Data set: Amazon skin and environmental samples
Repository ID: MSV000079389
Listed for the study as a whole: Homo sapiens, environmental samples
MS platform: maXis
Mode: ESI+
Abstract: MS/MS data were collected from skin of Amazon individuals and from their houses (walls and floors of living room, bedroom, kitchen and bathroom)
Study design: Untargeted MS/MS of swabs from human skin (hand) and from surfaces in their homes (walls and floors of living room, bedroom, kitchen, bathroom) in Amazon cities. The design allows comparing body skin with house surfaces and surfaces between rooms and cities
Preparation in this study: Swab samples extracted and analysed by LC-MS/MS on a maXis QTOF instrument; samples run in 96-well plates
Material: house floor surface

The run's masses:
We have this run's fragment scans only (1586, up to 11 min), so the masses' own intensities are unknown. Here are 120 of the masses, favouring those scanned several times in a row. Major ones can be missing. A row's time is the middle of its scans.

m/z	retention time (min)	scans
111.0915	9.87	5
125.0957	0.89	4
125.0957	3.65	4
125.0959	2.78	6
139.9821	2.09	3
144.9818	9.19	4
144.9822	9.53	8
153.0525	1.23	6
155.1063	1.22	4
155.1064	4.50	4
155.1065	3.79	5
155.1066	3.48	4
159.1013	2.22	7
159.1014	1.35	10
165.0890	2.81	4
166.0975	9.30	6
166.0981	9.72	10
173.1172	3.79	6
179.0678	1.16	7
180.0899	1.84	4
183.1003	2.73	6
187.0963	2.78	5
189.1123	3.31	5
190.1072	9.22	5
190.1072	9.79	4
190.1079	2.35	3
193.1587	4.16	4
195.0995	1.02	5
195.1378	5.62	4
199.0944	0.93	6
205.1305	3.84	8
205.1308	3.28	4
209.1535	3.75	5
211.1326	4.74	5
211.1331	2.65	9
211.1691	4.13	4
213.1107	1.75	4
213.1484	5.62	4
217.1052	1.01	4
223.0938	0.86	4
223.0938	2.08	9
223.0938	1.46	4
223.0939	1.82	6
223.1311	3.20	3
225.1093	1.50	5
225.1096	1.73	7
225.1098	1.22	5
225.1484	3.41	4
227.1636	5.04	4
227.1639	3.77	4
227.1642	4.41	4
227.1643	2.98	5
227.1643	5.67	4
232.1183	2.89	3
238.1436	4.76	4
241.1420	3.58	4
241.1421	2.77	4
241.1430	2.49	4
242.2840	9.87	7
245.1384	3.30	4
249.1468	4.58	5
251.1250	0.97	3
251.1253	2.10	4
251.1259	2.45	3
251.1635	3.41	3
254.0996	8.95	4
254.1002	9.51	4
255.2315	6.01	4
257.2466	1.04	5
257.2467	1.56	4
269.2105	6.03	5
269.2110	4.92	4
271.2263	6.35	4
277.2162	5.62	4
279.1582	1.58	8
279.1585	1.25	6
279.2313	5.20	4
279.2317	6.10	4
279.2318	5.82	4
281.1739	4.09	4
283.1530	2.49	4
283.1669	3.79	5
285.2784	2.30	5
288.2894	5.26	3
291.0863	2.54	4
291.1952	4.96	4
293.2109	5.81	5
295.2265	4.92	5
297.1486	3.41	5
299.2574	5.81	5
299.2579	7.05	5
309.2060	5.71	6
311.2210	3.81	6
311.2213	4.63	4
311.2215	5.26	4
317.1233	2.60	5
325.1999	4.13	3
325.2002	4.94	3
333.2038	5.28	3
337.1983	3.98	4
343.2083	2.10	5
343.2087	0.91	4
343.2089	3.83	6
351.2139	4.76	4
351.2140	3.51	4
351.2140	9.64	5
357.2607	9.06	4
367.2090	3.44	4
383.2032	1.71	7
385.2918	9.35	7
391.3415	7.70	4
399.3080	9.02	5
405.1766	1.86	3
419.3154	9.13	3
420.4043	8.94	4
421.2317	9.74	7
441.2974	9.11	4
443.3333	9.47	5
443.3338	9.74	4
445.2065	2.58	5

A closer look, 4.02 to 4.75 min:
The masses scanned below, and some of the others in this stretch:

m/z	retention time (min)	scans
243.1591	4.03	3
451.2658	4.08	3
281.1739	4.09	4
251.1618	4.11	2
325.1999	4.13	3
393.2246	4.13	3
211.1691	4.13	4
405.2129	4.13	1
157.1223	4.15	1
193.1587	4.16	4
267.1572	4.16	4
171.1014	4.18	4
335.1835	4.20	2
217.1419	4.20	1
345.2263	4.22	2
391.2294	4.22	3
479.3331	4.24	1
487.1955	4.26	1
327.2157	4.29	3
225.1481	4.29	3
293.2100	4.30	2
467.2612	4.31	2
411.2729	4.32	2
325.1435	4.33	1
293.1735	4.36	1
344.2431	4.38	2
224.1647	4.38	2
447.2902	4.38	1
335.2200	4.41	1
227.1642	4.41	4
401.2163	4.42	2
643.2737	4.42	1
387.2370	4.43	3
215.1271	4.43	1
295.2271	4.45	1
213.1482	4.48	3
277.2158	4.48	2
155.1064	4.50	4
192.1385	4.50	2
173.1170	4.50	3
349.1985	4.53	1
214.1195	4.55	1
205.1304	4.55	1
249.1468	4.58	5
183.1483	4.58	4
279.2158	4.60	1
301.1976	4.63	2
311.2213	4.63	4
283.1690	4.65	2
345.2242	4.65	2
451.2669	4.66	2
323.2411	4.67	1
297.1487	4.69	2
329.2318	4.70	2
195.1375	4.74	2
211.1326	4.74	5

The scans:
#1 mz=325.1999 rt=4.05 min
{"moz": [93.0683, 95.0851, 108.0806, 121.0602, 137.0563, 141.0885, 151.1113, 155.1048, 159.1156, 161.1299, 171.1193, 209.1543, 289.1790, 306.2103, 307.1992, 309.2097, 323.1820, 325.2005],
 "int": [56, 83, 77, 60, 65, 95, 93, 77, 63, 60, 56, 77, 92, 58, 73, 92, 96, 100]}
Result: Ion formula probably C18H29O5+. This scan alone may not settle the call. Much of the strong signal is not assigned to this ion.

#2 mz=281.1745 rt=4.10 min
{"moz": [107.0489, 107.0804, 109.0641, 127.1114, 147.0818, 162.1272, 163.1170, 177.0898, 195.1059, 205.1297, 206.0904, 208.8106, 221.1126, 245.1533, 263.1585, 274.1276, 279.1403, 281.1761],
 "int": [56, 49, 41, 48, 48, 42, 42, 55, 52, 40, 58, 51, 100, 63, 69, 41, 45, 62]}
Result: Ion formula probably C16H25O4+. Much of the strong signal is not assigned to this ion.

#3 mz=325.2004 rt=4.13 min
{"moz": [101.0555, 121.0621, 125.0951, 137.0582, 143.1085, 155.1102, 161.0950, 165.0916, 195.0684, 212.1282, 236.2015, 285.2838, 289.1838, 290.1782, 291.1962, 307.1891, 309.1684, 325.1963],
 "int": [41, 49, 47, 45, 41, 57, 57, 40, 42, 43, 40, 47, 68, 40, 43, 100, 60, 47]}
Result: Ion formula probably C18H29O5+.

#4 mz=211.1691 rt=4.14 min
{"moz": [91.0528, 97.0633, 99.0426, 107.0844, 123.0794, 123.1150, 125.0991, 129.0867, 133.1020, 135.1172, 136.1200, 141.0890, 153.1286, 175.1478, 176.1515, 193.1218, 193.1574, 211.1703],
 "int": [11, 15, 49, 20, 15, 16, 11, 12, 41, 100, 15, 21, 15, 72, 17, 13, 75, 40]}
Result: The ion is C13H23O2+. This scan alone may not settle the call.

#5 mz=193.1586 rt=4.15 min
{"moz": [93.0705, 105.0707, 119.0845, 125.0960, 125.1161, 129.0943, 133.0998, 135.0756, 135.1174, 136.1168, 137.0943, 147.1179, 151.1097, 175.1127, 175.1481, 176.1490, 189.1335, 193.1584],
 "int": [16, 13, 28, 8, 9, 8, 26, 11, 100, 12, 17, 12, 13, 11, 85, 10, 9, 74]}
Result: C13H21O+; most likely C13H20O as [M+H]+. No structure assigned. Estimated probability 0.71.
Ranked candidates for C13H20O [M+H]+: beta-ionone, CC(=O)C=CC1=C(C)CCCC1(C)C (0.19); Ionone, CC(=O)C=CC1C(C)=CCCC1(C)C (0.11); pseudoionone, CC(=O)C=CC=C(C)CCC=C(C)C (0.09); Cycloionone, CC1=CC=C2C(C)(C)CCCC2(C)O1 (0.06); CC(=O)CCC1=C(C)C=CCC1(C)C (0.05); none of these (0.50)
Fragment ions: 93.0705 = C7H9+; 105.0707 = C8H9+; 119.0845 = C9H11+; 125.0960 = C8H13O+; 135.1174 = C10H15+; 147.1179 = C11H15+; 175.1481 = C13H19+; 193.1584 = C13H21O+ (precursor)

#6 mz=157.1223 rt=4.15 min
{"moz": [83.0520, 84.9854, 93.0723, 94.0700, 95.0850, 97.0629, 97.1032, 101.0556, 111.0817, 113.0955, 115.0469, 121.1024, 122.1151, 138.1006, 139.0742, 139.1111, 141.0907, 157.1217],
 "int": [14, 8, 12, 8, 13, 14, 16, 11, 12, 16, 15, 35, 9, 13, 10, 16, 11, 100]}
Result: C9H17O2+; most likely C9H16O2 as [M+H]+. No structure assigned.

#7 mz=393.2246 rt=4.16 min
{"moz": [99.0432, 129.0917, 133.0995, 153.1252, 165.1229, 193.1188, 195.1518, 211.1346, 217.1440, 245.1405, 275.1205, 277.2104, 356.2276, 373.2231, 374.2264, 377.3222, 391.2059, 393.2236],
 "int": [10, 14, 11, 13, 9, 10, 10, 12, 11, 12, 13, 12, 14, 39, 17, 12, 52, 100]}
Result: Ion formula probably C20H34NaO6+.

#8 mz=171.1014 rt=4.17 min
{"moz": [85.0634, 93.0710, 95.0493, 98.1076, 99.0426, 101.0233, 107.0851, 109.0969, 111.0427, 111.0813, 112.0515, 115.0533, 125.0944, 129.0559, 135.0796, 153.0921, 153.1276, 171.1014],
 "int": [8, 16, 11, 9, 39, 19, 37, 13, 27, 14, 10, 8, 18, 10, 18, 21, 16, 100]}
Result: The ion is C9H15O3+. This scan alone may not settle the call.

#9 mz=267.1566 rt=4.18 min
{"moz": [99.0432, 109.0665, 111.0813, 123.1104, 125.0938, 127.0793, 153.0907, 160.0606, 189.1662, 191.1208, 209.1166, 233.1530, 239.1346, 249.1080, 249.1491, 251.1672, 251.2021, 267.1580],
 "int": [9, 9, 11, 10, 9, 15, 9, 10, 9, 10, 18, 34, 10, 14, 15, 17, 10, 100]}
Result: Ion formula probably C13H24NaO4+. This scan alone may not settle the call.

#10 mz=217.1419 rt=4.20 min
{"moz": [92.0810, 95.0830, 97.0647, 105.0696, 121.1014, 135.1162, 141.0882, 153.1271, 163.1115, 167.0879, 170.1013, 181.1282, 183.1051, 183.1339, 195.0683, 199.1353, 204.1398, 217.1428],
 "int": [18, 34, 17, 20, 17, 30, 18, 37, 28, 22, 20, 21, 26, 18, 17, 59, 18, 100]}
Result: Unknown.

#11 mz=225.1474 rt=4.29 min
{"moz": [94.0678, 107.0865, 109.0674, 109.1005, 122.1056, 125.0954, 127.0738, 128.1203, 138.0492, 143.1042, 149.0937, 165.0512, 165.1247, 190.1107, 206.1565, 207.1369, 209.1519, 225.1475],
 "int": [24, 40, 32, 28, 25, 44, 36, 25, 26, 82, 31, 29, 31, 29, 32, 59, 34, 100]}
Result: The ion is C13H21O3+. This scan alone may not settle the call. Much of the strong signal is not assigned to this ion.

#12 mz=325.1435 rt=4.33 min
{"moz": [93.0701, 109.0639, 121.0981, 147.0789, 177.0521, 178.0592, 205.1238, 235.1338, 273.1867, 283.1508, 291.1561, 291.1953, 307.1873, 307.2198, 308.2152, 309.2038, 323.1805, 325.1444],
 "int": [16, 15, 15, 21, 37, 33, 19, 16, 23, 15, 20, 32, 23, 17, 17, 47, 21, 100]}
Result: Mass differences fit H2S to 291.1561. Low-mass fragments fit 93.0701 C7H9+.

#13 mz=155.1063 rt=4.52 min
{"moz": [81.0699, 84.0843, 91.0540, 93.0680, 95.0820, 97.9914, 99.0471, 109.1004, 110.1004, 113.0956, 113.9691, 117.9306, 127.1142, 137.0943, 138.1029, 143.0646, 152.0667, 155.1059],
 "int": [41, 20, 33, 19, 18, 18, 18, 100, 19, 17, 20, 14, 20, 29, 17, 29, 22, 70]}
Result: The ion is C9H15O2+.

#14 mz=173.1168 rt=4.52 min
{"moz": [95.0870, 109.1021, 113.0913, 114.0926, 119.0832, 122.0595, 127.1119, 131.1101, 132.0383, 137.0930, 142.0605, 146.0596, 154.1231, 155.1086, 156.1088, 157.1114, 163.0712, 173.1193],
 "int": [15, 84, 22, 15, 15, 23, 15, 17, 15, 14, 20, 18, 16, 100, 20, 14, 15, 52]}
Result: Mass differences fit CH2O2 to 127.1119. Low-mass fragments fit 109.1021 C8H13+.

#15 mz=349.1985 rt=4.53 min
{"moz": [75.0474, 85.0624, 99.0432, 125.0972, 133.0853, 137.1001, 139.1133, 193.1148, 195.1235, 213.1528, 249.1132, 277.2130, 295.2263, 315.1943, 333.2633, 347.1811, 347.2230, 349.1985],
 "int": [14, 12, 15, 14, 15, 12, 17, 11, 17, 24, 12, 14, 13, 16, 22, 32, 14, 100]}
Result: Ion formula probably C18H30NaO5+. This ion alone may not settle the call.

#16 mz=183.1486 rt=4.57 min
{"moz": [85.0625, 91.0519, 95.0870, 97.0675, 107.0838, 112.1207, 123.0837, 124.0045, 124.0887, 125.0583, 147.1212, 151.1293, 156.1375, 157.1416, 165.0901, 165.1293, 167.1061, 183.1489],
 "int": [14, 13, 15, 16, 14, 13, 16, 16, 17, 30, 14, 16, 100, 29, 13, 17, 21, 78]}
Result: The ion is C10H19N2O+. This scan alone may not settle the call. Much of the strong signal is not assigned to this ion.

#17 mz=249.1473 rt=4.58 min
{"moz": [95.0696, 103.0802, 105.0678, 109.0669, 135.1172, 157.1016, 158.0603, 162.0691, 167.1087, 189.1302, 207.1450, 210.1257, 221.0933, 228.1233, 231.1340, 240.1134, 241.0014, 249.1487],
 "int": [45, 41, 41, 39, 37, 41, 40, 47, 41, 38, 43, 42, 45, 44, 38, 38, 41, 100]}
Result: Ion formula probably C15H21O3+. This scan alone may not settle the call. Much of the strong signal is not assigned to this ion.

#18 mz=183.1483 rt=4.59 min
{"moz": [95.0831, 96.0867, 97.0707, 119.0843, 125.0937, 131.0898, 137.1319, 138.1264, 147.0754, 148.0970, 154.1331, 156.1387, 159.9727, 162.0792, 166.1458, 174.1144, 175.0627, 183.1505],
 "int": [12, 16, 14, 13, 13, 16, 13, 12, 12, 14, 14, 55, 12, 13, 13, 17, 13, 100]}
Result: The ion is C10H19N2O+. This scan alone may not settle the call.

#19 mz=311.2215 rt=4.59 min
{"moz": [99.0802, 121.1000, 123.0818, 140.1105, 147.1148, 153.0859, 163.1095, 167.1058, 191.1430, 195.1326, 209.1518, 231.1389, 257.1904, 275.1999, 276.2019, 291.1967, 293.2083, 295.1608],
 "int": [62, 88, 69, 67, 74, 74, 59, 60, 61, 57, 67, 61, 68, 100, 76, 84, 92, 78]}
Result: The ion is C18H31O4+. Much of the strong signal is not assigned to this ion.

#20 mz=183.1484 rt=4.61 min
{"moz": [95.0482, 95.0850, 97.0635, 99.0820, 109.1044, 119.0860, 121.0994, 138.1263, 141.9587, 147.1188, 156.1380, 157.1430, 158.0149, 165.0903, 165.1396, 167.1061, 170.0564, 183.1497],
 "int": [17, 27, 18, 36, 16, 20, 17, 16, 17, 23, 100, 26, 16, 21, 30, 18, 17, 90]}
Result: The ion is C10H19N2O+. This scan alone may not settle the call.

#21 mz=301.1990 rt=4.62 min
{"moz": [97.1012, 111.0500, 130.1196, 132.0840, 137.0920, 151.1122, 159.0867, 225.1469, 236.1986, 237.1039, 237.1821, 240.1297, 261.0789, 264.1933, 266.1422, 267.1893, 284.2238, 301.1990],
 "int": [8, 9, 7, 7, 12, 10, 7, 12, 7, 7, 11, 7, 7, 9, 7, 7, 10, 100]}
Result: Ion formula probably C16H29O5+. This scan alone may not settle the call.

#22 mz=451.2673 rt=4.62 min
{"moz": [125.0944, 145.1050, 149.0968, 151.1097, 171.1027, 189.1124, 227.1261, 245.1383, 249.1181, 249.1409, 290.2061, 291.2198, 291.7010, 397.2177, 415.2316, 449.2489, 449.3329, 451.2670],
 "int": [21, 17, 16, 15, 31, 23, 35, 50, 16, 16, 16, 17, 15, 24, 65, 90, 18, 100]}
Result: Ion formula probably C23H40NaO7+. The call may need more than this one scan.

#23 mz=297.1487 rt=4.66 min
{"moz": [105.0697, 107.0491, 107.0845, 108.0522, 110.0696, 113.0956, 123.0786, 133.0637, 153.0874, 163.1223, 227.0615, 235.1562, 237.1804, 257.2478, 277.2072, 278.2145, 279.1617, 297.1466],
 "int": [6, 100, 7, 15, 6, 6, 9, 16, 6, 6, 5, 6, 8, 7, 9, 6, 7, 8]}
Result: C19H21O3+; most likely C19H20O3 as [M+H]+. No structure assigned. Estimated probability 0.76.
Ranked candidates for C19H20O3 [M+H]+: Platyphyllenone, O=C(C=CCCc1ccc(O)cc1)CCc1ccc(O)cc1 (0.18); none of these (0.82)
Fragment ions: 105.0697 = C8H9+; 107.0491 = C7H7O+; 107.0845 = C8H11+; 113.0956 = C7H13O+; 133.0637 = C9H9O+; 297.1466 = C19H21O3+ (precursor)

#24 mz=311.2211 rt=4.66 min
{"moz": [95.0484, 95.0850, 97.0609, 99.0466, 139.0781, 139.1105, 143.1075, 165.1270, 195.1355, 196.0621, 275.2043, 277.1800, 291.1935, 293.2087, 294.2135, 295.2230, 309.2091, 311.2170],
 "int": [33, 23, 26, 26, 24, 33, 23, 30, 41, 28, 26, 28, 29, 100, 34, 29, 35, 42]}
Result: Ion formula probably C18H31O4+.

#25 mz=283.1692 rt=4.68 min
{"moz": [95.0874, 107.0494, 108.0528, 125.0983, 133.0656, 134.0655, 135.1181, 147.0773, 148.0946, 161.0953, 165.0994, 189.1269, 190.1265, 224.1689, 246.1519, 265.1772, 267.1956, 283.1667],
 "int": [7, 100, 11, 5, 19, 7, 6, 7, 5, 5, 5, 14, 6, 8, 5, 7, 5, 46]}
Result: C19H23O2+; most likely C19H22O2 as [M+H]+. No structure assigned. Estimated probability 0.74.
Fragment ions: 107.0494 = C7H7O+; 133.0656 = C9H9O+; 161.0953 = C11H13O+; 189.1269 = C13H17O+; 283.1667 = C19H23O2+ (precursor)

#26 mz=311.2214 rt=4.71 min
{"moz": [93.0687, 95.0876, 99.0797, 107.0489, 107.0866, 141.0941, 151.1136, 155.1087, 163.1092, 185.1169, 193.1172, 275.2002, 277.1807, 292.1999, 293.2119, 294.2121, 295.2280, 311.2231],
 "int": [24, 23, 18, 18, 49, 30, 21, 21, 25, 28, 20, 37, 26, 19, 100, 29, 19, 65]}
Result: C18H31O4+; most likely C18H30O4 as [M+H]+. No structure assigned.

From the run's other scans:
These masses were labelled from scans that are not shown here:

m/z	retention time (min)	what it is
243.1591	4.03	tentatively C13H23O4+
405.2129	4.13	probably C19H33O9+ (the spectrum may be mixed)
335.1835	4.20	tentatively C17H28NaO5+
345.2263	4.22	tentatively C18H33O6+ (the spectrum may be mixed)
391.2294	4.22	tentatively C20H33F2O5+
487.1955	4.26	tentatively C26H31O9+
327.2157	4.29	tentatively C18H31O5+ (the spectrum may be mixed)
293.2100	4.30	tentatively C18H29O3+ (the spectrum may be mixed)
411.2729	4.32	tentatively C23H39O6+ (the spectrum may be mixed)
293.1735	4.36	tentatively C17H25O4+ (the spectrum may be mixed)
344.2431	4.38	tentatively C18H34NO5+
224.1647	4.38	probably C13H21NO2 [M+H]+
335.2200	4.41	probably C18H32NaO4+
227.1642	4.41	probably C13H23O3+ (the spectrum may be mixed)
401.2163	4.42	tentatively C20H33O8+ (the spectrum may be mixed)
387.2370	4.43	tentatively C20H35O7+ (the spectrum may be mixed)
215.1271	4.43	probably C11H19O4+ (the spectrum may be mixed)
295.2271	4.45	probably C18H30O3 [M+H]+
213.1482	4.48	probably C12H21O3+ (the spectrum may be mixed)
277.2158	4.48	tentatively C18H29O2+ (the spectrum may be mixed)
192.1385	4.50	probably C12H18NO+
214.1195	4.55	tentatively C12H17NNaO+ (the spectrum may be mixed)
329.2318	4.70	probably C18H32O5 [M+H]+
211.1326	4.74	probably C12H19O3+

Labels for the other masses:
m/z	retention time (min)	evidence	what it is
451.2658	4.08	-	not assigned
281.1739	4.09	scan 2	tentatively C16H25O4+ (the spectrum may be mixed)
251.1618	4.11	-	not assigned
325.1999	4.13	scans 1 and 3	tentatively C18H29O5+ (the spectrum may be mixed)
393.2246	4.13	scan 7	tentatively C20H34NaO6+
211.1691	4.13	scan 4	probably C13H23O2+
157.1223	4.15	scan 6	probably C9H16O2 [M+H]+
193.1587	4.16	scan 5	probably C13H20O [M+H]+
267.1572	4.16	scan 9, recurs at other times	tentatively C13H24NaO4+ (perhaps background, or a peak's tail)
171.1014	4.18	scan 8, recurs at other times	probably C9H15O3+ (perhaps background, or a peak's tail)
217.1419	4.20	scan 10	not assigned
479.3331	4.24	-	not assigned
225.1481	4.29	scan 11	probably C13H21O3+ (the spectrum may be mixed)
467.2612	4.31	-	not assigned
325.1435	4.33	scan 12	not assigned
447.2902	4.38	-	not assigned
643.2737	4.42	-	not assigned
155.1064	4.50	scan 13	probably C9H15O2+
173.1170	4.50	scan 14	not assigned
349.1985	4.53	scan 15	tentatively C18H30NaO5+
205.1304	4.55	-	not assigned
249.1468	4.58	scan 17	tentatively C15H21O3+ (the spectrum may be mixed)
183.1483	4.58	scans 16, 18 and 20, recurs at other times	probably C10H19N2O+ (the spectrum may be mixed) (perhaps background, or a peak's tail)
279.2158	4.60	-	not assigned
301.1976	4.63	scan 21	tentatively C16H29O5+
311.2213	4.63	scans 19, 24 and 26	probably C18H30O4 [M+H]+
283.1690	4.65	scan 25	probably C19H22O2 [M+H]+
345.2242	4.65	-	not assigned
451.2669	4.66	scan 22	tentatively C23H40NaO7+
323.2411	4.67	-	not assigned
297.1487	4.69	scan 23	probably C19H20O3 [M+H]+
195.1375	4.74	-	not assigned